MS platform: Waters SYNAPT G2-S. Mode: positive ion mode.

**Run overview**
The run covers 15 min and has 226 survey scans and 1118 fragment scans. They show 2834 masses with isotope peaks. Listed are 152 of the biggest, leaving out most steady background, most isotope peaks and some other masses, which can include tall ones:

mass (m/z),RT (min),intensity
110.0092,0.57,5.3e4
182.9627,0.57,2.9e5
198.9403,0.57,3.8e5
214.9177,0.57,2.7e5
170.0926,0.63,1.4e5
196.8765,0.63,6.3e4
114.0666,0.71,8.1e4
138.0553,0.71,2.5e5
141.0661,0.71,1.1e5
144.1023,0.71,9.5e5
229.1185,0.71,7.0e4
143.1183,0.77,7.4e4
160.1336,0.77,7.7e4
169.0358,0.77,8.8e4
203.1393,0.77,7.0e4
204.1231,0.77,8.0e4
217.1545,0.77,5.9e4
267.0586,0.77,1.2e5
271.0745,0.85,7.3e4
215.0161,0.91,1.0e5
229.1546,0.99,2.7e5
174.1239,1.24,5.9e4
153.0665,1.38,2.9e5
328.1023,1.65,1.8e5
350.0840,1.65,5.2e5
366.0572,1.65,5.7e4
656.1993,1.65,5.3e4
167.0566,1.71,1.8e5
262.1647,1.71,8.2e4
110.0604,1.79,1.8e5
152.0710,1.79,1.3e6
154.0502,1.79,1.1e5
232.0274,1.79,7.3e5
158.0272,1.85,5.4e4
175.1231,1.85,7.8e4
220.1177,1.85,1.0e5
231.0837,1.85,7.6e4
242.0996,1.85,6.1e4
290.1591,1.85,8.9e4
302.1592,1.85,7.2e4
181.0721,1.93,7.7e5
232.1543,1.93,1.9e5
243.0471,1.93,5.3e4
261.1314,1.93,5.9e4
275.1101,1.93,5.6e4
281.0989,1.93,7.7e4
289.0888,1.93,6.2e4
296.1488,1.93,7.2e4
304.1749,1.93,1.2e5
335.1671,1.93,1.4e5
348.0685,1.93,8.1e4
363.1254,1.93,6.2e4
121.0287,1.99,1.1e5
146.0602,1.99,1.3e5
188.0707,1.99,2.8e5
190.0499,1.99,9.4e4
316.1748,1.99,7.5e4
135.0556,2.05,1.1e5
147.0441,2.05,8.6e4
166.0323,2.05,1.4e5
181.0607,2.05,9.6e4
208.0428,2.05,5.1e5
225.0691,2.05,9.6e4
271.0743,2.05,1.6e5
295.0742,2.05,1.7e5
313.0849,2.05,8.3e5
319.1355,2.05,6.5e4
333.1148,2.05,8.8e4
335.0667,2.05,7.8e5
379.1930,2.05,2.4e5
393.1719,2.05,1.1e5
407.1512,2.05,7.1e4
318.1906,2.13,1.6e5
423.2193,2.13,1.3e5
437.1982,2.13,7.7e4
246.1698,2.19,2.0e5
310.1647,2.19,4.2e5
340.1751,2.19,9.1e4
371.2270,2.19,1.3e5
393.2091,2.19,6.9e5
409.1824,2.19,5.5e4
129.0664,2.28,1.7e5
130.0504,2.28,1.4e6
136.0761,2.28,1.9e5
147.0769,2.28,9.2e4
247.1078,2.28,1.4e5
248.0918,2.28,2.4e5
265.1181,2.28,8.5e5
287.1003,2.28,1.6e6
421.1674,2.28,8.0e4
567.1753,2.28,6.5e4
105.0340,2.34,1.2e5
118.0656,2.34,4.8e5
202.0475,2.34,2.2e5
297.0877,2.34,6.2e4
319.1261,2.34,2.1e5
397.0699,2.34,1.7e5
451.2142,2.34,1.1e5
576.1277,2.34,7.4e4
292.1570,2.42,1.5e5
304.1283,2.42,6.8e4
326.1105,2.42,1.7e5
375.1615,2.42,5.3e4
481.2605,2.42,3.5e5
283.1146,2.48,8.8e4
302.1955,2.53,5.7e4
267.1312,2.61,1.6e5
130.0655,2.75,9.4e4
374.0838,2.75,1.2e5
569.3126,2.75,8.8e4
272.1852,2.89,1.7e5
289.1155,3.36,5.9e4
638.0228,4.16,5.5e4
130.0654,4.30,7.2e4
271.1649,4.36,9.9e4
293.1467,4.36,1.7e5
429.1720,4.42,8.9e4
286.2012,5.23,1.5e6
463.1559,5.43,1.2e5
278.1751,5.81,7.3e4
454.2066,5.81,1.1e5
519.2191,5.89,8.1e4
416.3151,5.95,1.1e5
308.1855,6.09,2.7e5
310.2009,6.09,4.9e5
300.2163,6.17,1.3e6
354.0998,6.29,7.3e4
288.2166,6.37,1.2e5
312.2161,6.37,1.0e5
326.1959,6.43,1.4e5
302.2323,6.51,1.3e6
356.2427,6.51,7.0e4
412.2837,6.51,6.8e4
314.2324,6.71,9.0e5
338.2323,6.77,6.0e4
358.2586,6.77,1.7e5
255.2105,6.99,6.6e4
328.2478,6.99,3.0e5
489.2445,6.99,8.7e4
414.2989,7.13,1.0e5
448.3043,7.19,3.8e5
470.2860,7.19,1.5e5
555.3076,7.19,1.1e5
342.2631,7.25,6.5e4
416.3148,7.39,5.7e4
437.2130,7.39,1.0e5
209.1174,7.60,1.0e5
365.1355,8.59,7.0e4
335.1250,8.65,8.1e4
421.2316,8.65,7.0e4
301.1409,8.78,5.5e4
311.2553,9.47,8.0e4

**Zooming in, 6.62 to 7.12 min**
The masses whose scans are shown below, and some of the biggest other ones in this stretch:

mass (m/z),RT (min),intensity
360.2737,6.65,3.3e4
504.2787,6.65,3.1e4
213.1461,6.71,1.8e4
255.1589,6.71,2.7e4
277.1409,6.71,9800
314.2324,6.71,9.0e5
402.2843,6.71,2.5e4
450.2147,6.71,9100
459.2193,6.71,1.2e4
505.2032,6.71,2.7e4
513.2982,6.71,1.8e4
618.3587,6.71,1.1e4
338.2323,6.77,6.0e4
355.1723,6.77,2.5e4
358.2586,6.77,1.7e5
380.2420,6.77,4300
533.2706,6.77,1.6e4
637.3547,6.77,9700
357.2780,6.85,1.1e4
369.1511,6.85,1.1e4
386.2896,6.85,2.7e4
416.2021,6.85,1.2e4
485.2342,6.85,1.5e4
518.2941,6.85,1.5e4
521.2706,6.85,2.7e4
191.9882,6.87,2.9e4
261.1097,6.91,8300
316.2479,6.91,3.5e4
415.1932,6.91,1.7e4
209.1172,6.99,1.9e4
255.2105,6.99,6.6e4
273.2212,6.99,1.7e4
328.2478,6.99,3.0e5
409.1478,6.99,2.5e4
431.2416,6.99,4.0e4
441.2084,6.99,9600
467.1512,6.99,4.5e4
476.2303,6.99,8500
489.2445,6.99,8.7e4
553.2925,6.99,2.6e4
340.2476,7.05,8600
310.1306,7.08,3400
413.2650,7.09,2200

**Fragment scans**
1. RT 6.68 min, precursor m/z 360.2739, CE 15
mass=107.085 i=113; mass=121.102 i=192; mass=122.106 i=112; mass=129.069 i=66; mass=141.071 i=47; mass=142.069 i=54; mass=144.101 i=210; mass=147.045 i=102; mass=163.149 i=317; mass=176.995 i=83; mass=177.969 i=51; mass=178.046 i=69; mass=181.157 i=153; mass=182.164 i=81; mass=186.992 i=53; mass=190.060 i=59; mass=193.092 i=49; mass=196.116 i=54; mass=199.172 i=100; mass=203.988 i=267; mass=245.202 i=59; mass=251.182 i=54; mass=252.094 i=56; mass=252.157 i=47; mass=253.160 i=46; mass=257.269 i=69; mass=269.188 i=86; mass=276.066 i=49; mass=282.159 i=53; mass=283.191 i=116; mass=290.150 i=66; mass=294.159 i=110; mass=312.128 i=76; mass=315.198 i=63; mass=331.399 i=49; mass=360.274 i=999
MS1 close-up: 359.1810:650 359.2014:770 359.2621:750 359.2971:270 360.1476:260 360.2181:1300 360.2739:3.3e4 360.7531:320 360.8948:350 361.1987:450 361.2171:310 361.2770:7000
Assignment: Best ion formula, uncertain: C19H38NO5+.

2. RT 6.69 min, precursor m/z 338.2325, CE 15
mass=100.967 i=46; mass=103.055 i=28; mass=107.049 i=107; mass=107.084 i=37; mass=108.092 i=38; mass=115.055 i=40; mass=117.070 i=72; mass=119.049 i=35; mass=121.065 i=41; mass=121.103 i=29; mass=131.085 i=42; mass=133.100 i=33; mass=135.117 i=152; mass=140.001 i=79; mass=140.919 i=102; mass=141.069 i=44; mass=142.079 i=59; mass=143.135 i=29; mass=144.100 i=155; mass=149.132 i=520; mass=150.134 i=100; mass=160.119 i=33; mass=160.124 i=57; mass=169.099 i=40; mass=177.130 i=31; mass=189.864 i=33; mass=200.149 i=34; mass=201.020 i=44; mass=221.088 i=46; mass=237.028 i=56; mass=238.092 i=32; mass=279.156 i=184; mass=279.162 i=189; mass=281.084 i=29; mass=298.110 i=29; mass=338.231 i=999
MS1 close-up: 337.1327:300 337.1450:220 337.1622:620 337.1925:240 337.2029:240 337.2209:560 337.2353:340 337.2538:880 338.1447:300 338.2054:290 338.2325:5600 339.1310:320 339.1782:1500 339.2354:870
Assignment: Best ion formula, uncertain: C19H32NO4+.

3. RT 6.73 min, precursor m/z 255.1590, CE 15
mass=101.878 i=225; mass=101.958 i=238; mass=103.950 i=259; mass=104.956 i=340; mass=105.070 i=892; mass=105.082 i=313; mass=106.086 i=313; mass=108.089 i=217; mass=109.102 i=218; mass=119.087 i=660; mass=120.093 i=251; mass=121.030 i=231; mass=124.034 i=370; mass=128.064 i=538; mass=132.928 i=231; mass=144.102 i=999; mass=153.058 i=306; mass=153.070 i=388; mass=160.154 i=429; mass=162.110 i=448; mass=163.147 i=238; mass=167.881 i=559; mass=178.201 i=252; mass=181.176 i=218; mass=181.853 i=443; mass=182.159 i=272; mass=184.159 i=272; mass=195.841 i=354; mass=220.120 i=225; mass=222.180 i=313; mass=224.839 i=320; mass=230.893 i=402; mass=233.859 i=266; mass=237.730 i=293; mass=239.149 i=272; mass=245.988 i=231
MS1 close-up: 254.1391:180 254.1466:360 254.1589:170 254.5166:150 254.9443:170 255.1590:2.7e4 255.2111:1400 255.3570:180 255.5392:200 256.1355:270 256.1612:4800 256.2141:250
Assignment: Best ion formula, uncertain: C14H23O4+. Possibly formed in the source. Some main peaks are unassigned, so the spectrum may be mixed.

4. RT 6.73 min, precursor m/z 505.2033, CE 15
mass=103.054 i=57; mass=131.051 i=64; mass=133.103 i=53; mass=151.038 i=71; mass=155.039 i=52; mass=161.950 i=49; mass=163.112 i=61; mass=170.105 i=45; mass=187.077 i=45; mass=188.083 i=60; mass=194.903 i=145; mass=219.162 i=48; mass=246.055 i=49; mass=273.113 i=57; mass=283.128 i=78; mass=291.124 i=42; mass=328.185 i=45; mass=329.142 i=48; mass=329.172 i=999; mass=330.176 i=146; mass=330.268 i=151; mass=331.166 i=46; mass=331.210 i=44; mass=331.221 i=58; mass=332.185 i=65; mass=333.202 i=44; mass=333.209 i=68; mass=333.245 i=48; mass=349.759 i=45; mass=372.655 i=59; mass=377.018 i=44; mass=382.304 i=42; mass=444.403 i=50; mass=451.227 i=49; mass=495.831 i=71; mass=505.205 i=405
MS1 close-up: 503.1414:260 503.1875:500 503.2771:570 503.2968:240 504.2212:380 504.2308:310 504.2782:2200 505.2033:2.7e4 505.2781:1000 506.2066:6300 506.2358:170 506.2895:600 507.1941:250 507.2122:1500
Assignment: Ion C24H34NaO10+, likely [M+Na]+ of C24H34O10; structure open. This scan alone may not settle the call. Estimated probability 0.89.
Peak assignments: m/z 103.054 C8H7+; m/z 131.051 C9H7O+; m/z 163.112 C11H15O+; m/z 273.113 C16H17O4+; m/z 283.128 C16H20NaO3+; m/z 291.124 C16H19O5+; m/z 329.142 C12H25O10+; m/z 329.172 C18H26NaO4+; m/z 333.202 C18H30NaO4+; m/z 333.209 C20H29O4+; m/z 333.245 C21H33O3+; m/z 505.205 C24H34NaO10+ precursor

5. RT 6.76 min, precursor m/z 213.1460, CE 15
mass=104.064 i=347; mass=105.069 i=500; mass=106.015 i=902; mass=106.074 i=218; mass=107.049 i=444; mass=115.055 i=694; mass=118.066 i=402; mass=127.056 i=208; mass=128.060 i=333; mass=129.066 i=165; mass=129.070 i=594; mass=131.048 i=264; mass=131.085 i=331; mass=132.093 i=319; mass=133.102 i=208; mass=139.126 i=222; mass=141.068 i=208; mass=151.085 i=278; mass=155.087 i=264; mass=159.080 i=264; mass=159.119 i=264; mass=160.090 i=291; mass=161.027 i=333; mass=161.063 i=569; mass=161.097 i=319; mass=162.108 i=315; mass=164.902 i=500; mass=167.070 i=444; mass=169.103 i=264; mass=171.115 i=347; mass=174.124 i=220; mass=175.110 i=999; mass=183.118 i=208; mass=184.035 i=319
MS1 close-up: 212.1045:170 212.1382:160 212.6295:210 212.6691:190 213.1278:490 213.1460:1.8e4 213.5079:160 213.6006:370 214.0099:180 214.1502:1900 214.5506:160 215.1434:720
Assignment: No confident match or formula.

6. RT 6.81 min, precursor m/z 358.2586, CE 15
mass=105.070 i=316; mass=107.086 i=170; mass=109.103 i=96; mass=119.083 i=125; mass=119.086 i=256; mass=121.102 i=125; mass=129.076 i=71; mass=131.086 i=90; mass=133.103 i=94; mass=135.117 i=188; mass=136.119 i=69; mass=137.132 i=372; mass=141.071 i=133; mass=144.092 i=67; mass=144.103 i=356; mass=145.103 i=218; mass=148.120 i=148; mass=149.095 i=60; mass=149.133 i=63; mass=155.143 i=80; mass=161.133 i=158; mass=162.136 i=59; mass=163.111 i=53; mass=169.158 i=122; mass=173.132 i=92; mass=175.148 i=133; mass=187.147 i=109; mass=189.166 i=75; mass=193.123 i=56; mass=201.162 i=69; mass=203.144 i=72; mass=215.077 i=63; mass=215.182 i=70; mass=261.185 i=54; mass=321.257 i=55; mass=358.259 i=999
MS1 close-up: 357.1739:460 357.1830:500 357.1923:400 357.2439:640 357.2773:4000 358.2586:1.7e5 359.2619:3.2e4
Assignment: Ion C19H36NO5+, likely [M+H]+ of C19H35NO5; structure open. This scan alone may not settle the call. Estimated probability 0.81.
Peak assignments: m/z 105.070 C8H9+; m/z 107.086 C8H11+; m/z 109.103 C8H13+; m/z 119.086 C9H11+; m/z 121.102 C9H13+; m/z 131.086 C10H11+; m/z 135.117 C10H15+; m/z 137.132 C10H17+; m/z 141.071 C11H9+; m/z 144.103 C7H14NO2+; m/z 145.103 C11H13+; m/z 149.095 C10H13O+; m/z 149.133 C11H17+; m/z 155.143 C10H19O+; m/z 161.133 C12H17+; m/z 163.111 C11H15O+; m/z 169.158 C11H21O+; m/z 173.132 C13H17+; m/z 175.148 C13H19+; m/z 187.147 C14H19+; m/z 189.166 C14H21+; m/z 193.123 C12H17O2+; m/z 261.185 C17H25O2+; m/z 358.259 C19H36NO5+ precursor

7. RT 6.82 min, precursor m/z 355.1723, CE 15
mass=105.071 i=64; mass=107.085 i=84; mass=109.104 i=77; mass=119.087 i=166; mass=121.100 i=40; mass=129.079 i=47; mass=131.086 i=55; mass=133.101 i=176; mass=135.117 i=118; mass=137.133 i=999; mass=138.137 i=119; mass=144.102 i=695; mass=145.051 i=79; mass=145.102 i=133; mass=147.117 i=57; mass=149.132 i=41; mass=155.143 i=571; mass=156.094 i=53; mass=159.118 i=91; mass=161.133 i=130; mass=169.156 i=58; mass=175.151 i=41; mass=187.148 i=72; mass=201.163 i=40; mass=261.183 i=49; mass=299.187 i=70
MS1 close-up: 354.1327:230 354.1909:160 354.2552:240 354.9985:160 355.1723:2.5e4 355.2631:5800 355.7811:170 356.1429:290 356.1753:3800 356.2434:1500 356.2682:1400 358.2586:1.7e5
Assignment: Ion C16H28NaO7+, likely [M+Na]+ of C16H28O7; structure open. This scan alone may not settle the call. Estimated probability 0.80.
Peak assignments: m/z 105.071 C8H9+; m/z 107.085 C8H11+; m/z 119.087 C9H11+; m/z 131.086 C10H11+; m/z 133.101 C10H13+; m/z 135.117 C10H15+; m/z 137.133 C10H17+; m/z 145.102 C11H13+; m/z 147.117 C11H15+; m/z 149.132 C11H17+; m/z 155.143 C10H19O+; m/z 159.118 C12H15+; m/z 161.133 C12H17+; m/z 187.148 C14H19+
Candidates for C16H28O7 [M+Na]+, with the chance of each: CC1CCC(C(C)C)C(OC2OC(C(=O)O)C(O)C(O)C2O)C1 (23%); other (77%)

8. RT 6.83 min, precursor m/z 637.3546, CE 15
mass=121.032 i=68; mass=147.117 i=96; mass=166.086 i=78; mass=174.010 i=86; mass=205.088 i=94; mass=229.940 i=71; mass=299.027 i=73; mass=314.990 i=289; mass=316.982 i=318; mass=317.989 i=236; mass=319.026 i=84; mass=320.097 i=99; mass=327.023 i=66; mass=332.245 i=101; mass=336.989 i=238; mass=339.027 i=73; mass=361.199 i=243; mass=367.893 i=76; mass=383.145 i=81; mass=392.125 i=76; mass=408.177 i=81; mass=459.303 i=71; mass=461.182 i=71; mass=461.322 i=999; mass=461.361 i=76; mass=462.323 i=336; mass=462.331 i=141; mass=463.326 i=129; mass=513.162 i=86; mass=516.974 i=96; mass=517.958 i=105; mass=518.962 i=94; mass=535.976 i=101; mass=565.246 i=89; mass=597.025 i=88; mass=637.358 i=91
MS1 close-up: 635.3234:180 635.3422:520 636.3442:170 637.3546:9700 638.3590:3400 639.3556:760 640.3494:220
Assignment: Best ion formula, uncertain: C32H54NaO11+. This scan alone may not settle the call. Estimated probability 0.79.
Peak assignments: m/z 147.117 C11H15+; m/z 205.088 C12H13O3+; m/z 461.322 C26H46NaO5+; m/z 637.358 C32H54NaO11+ precursor

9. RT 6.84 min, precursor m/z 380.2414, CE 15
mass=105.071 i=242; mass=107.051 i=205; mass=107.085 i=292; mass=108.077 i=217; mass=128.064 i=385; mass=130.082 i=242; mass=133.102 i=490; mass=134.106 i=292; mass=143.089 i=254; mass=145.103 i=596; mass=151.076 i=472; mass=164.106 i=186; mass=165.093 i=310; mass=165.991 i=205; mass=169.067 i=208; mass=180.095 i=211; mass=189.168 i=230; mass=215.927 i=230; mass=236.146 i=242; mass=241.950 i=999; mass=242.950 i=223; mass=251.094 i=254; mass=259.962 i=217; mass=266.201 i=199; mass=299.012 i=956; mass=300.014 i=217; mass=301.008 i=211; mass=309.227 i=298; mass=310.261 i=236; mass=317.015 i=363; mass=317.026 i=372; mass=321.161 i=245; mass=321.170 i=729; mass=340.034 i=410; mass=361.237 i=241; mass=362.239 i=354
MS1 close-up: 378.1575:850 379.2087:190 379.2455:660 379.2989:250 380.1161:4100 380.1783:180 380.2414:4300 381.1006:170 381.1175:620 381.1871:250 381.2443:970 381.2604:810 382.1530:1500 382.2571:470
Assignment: Elutes with scan 6, and the two masses fit one molecule, C19H35NO5, as [M+H]+ there and [M+Na]+ here. The ion is then C19H35NNaO5+.

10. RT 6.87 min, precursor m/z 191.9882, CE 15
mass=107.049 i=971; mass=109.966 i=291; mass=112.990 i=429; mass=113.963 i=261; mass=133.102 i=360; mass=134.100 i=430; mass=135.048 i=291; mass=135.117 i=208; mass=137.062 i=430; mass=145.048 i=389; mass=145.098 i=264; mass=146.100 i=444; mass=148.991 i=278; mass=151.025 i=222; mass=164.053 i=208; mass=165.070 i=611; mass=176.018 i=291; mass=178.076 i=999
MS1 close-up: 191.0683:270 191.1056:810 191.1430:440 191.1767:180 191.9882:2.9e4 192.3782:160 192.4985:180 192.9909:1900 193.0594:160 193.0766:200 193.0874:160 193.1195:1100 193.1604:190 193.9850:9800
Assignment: Unassigned.

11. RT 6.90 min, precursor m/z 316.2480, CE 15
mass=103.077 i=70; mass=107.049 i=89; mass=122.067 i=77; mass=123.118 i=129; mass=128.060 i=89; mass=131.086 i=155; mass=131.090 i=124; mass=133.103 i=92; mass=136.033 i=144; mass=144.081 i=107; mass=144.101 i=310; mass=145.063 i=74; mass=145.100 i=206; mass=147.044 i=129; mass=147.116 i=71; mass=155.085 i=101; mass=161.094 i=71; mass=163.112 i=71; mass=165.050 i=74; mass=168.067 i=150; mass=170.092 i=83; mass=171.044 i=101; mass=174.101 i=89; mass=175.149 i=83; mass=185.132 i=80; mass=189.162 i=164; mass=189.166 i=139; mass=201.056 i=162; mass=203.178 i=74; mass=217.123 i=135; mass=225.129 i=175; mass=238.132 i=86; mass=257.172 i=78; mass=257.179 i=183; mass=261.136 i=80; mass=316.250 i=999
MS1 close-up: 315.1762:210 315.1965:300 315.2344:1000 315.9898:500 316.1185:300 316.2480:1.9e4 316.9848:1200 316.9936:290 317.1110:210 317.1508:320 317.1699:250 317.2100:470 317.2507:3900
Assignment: Best ion formula, uncertain: C17H34NO4+. This scan alone may not settle the call.

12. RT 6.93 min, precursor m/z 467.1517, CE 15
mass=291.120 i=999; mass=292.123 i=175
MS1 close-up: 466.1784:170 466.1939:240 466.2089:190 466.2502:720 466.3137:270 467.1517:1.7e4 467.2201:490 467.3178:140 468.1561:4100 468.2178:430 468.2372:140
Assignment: Best ion formula, uncertain: C20H28NaO11+. Estimated probability 0.63.
Peak assignments: m/z 291.120 C14H20NaO5+

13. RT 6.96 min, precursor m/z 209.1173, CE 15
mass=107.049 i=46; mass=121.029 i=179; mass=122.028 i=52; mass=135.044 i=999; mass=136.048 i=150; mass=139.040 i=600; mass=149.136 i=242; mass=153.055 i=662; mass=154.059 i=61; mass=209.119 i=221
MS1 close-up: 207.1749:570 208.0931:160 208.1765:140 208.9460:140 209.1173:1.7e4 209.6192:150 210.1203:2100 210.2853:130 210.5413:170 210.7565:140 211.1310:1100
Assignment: Ion C12H17O3+, likely [M+H]+ of C12H16O3; structure open. Estimated probability 0.85.
Peak assignments: m/z 107.049 C7H7O+; m/z 121.029 C7H5O2+ loss of C5H12O; m/z 135.044 C8H7O2+ loss of C4H10O; m/z 139.040 C7H7O3+ loss of C5H10; m/z 153.055 C8H9O3+ loss of C4H8; m/z 209.119 C12H17O3+ precursor

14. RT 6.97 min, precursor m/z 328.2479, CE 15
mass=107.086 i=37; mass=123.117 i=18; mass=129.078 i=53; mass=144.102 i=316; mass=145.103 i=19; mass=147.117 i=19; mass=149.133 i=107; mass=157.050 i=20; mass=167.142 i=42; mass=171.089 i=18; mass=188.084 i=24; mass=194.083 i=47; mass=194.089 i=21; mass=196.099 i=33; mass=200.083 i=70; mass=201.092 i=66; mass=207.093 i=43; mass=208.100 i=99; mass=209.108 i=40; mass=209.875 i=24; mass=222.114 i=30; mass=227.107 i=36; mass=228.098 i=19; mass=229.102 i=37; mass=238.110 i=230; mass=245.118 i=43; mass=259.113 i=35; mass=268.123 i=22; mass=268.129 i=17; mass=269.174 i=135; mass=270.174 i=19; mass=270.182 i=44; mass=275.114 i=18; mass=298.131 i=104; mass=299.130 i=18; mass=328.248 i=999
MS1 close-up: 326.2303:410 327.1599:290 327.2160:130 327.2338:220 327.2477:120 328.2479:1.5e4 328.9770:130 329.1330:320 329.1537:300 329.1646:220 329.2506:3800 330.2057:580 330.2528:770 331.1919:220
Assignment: Best ion formula, uncertain: C18H34NO4+. This scan alone may not settle the call.

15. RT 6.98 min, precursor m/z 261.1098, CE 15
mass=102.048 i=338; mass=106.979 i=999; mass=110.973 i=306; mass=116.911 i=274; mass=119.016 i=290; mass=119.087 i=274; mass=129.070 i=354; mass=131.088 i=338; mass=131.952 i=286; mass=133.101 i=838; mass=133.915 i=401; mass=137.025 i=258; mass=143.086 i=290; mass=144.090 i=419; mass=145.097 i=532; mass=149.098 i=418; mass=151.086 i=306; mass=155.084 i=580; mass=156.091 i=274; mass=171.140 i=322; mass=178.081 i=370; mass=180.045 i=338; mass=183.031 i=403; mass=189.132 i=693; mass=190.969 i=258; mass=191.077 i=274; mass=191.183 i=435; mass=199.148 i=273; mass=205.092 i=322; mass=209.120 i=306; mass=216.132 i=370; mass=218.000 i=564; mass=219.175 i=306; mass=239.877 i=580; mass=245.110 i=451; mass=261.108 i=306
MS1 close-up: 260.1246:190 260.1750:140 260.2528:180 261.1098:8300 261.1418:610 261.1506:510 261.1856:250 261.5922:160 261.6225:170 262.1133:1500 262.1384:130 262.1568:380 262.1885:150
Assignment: Fragments with one fitting formula: 133.101 C10H13+, 119.087 C9H11+.

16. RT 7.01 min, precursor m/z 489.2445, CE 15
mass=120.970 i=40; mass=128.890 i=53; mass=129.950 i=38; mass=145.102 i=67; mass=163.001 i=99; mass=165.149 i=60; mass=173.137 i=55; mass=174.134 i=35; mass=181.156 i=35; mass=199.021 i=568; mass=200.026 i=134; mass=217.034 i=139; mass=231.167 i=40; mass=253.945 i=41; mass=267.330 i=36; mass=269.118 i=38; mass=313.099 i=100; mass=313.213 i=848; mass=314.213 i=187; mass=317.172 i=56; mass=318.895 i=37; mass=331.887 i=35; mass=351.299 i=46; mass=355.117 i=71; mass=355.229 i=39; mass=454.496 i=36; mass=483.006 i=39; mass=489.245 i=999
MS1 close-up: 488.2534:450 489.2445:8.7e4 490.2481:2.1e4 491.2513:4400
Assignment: Best ion formula, uncertain: C25H38NaO8+. Estimated probability 0.72.
Peak assignments: m/z 145.102 C11H13+; m/z 163.001 C6H4NaO4+; m/z 181.156 C10H22NaO+; m/z 199.021 C6H8NaO6+; m/z 217.034 C8H9O7+; m/z 313.213 C19H30NaO2+; m/z 355.229 C23H31O3+; m/z 489.245 C25H38NaO8+ precursor
Candidates for C25H38O8 [M+Na]+, with the chance of each: Androsterone glucuronide, CC12CCC3C(CCC4CC(OC5OC(C(=O)O)C(O)C(O)C5O)CCC43C)C1CCC2=O (25%); other (75%)

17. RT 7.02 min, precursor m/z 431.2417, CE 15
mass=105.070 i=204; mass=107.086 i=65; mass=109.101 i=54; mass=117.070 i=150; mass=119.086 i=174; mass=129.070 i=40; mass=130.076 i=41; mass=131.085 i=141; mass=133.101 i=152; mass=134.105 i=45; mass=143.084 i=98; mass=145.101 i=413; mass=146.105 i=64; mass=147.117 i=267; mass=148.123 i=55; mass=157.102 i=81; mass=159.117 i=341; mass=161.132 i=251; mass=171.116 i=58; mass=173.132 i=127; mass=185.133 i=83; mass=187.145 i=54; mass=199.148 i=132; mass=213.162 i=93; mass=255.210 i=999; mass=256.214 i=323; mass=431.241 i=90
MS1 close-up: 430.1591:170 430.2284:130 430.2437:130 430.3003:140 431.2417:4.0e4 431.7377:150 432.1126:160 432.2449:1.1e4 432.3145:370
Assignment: [M+H-2H2O]+ of C25H38O8; probably Androsterone glucuronide, CC12CCC3C(CCC4CC(OC5OC(C(=O)O)C(O)C(O)C5O)CCC43C)C1CCC2=O or a near isomer. Estimated probability 0.81. Likely class: Steroids and steroid derivatives.
Peak assignments: m/z 105.070 C8H9+; m/z 107.086 C8H11+; m/z 109.101 C8H13+; m/z 117.070 C9H9+; m/z 119.086 C9H11+; m/z 129.070 C10H9+; m/z 131.085 C10H11+; m/z 133.101 C10H13+; m/z 145.101 C11H13+; m/z 147.117 C11H15+; m/z 157.102 C12H13+; m/z 159.117 C12H15+; m/z 161.132 C12H17+; m/z 171.116 C13H15+; m/z 173.132 C13H17+; m/z 185.133 C14H17+; m/z 199.148 C15H19+; m/z 213.162 C16H21+; m/z 255.210 C19H27+; m/z 431.241 C25H35O6+ precursor

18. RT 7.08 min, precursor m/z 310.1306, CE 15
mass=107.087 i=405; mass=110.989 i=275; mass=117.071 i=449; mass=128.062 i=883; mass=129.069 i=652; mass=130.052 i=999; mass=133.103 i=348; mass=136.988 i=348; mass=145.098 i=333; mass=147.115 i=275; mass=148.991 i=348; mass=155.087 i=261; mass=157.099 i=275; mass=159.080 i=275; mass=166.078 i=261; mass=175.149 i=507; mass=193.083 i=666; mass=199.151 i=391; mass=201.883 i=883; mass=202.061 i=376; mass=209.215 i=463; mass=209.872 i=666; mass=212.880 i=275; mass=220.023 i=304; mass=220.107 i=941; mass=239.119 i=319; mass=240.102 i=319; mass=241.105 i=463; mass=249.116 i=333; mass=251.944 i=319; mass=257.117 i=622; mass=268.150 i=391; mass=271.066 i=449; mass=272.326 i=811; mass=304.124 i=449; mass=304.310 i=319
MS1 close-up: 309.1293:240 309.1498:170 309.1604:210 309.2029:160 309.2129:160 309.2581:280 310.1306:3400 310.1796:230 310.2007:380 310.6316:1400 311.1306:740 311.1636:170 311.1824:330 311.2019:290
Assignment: Fragments with one fitting formula: 155.087 C12H11+, 117.071 C9H9+, 107.087 C8H11+. The spectrum may be mixed.

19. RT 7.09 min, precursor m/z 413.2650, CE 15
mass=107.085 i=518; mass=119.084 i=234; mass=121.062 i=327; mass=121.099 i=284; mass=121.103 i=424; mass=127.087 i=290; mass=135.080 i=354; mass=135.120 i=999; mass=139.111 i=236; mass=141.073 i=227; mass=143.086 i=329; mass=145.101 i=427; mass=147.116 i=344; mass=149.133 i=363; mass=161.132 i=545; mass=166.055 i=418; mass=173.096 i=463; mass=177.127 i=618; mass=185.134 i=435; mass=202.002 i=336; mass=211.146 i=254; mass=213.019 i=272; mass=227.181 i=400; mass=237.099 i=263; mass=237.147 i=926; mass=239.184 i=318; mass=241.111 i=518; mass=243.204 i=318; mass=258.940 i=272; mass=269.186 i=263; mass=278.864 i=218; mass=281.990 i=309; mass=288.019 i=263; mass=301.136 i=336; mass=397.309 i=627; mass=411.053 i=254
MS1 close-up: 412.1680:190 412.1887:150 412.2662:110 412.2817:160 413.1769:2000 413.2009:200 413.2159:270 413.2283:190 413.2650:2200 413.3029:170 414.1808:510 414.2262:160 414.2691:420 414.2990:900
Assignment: Best ion formula, uncertain: C24H38NaO4+. This spectrum alone may not be enough to confirm it. The spectrum may be mixed.

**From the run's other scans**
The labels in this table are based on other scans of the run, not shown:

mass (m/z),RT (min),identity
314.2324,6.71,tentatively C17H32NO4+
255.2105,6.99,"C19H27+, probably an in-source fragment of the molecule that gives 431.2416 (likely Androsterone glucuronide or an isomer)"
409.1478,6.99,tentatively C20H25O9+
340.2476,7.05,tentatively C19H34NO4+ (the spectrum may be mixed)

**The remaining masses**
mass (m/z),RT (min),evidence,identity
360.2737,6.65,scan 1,tentatively C19H38NO5+
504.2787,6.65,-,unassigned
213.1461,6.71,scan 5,unassigned
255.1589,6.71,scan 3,tentatively C14H23O4+ (the spectrum may be mixed)
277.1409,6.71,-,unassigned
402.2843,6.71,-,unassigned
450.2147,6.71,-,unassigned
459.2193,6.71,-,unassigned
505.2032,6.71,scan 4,probably C24H34O10 [M+Na]+
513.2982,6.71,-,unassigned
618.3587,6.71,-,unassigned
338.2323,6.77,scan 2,tentatively C19H32NO4+
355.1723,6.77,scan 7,probably C16H28O7 [M+Na]+
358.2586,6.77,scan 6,probably C19H35NO5 [M+H]+
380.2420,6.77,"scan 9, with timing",probably [M+Na]+ of the molecule that gives 358.2586 (C19H35NO5)
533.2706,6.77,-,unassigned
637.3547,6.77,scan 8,tentatively C32H54NaO11+
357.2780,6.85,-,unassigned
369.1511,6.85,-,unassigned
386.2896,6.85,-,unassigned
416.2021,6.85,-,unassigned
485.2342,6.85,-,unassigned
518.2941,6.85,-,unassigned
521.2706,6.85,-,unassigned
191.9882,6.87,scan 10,unassigned
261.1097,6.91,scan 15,unassigned
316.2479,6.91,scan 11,tentatively C17H34NO4+
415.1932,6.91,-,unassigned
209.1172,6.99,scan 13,probably C12H16O3 [M+H]+
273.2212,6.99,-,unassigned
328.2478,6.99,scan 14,tentatively C18H34NO4+
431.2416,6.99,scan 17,"likely Androsterone glucuronide or an isomer, C25H38O8 [M+H-2H2O]+"
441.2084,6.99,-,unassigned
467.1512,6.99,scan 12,tentatively C20H28NaO11+
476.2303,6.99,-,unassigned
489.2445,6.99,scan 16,tentatively C25H38NaO8+
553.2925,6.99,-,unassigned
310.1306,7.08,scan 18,unassigned
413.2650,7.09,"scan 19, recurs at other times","tentatively C24H38NaO4+ (the spectrum may be mixed) (perhaps background, or a peak's tail)"

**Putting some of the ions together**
- At 6.77 min, 2 masses probably come from one molecule, C19H35NO5: 358.2586 [M+H]+ and 380.2420 [M+Na]+.
- At 6.99 min, 2 masses probably come from one molecule, likely Androsterone glucuronide or an isomer (C25H38O8): 431.2416 [M+H-2H2O]+ and 255.2105 fragment.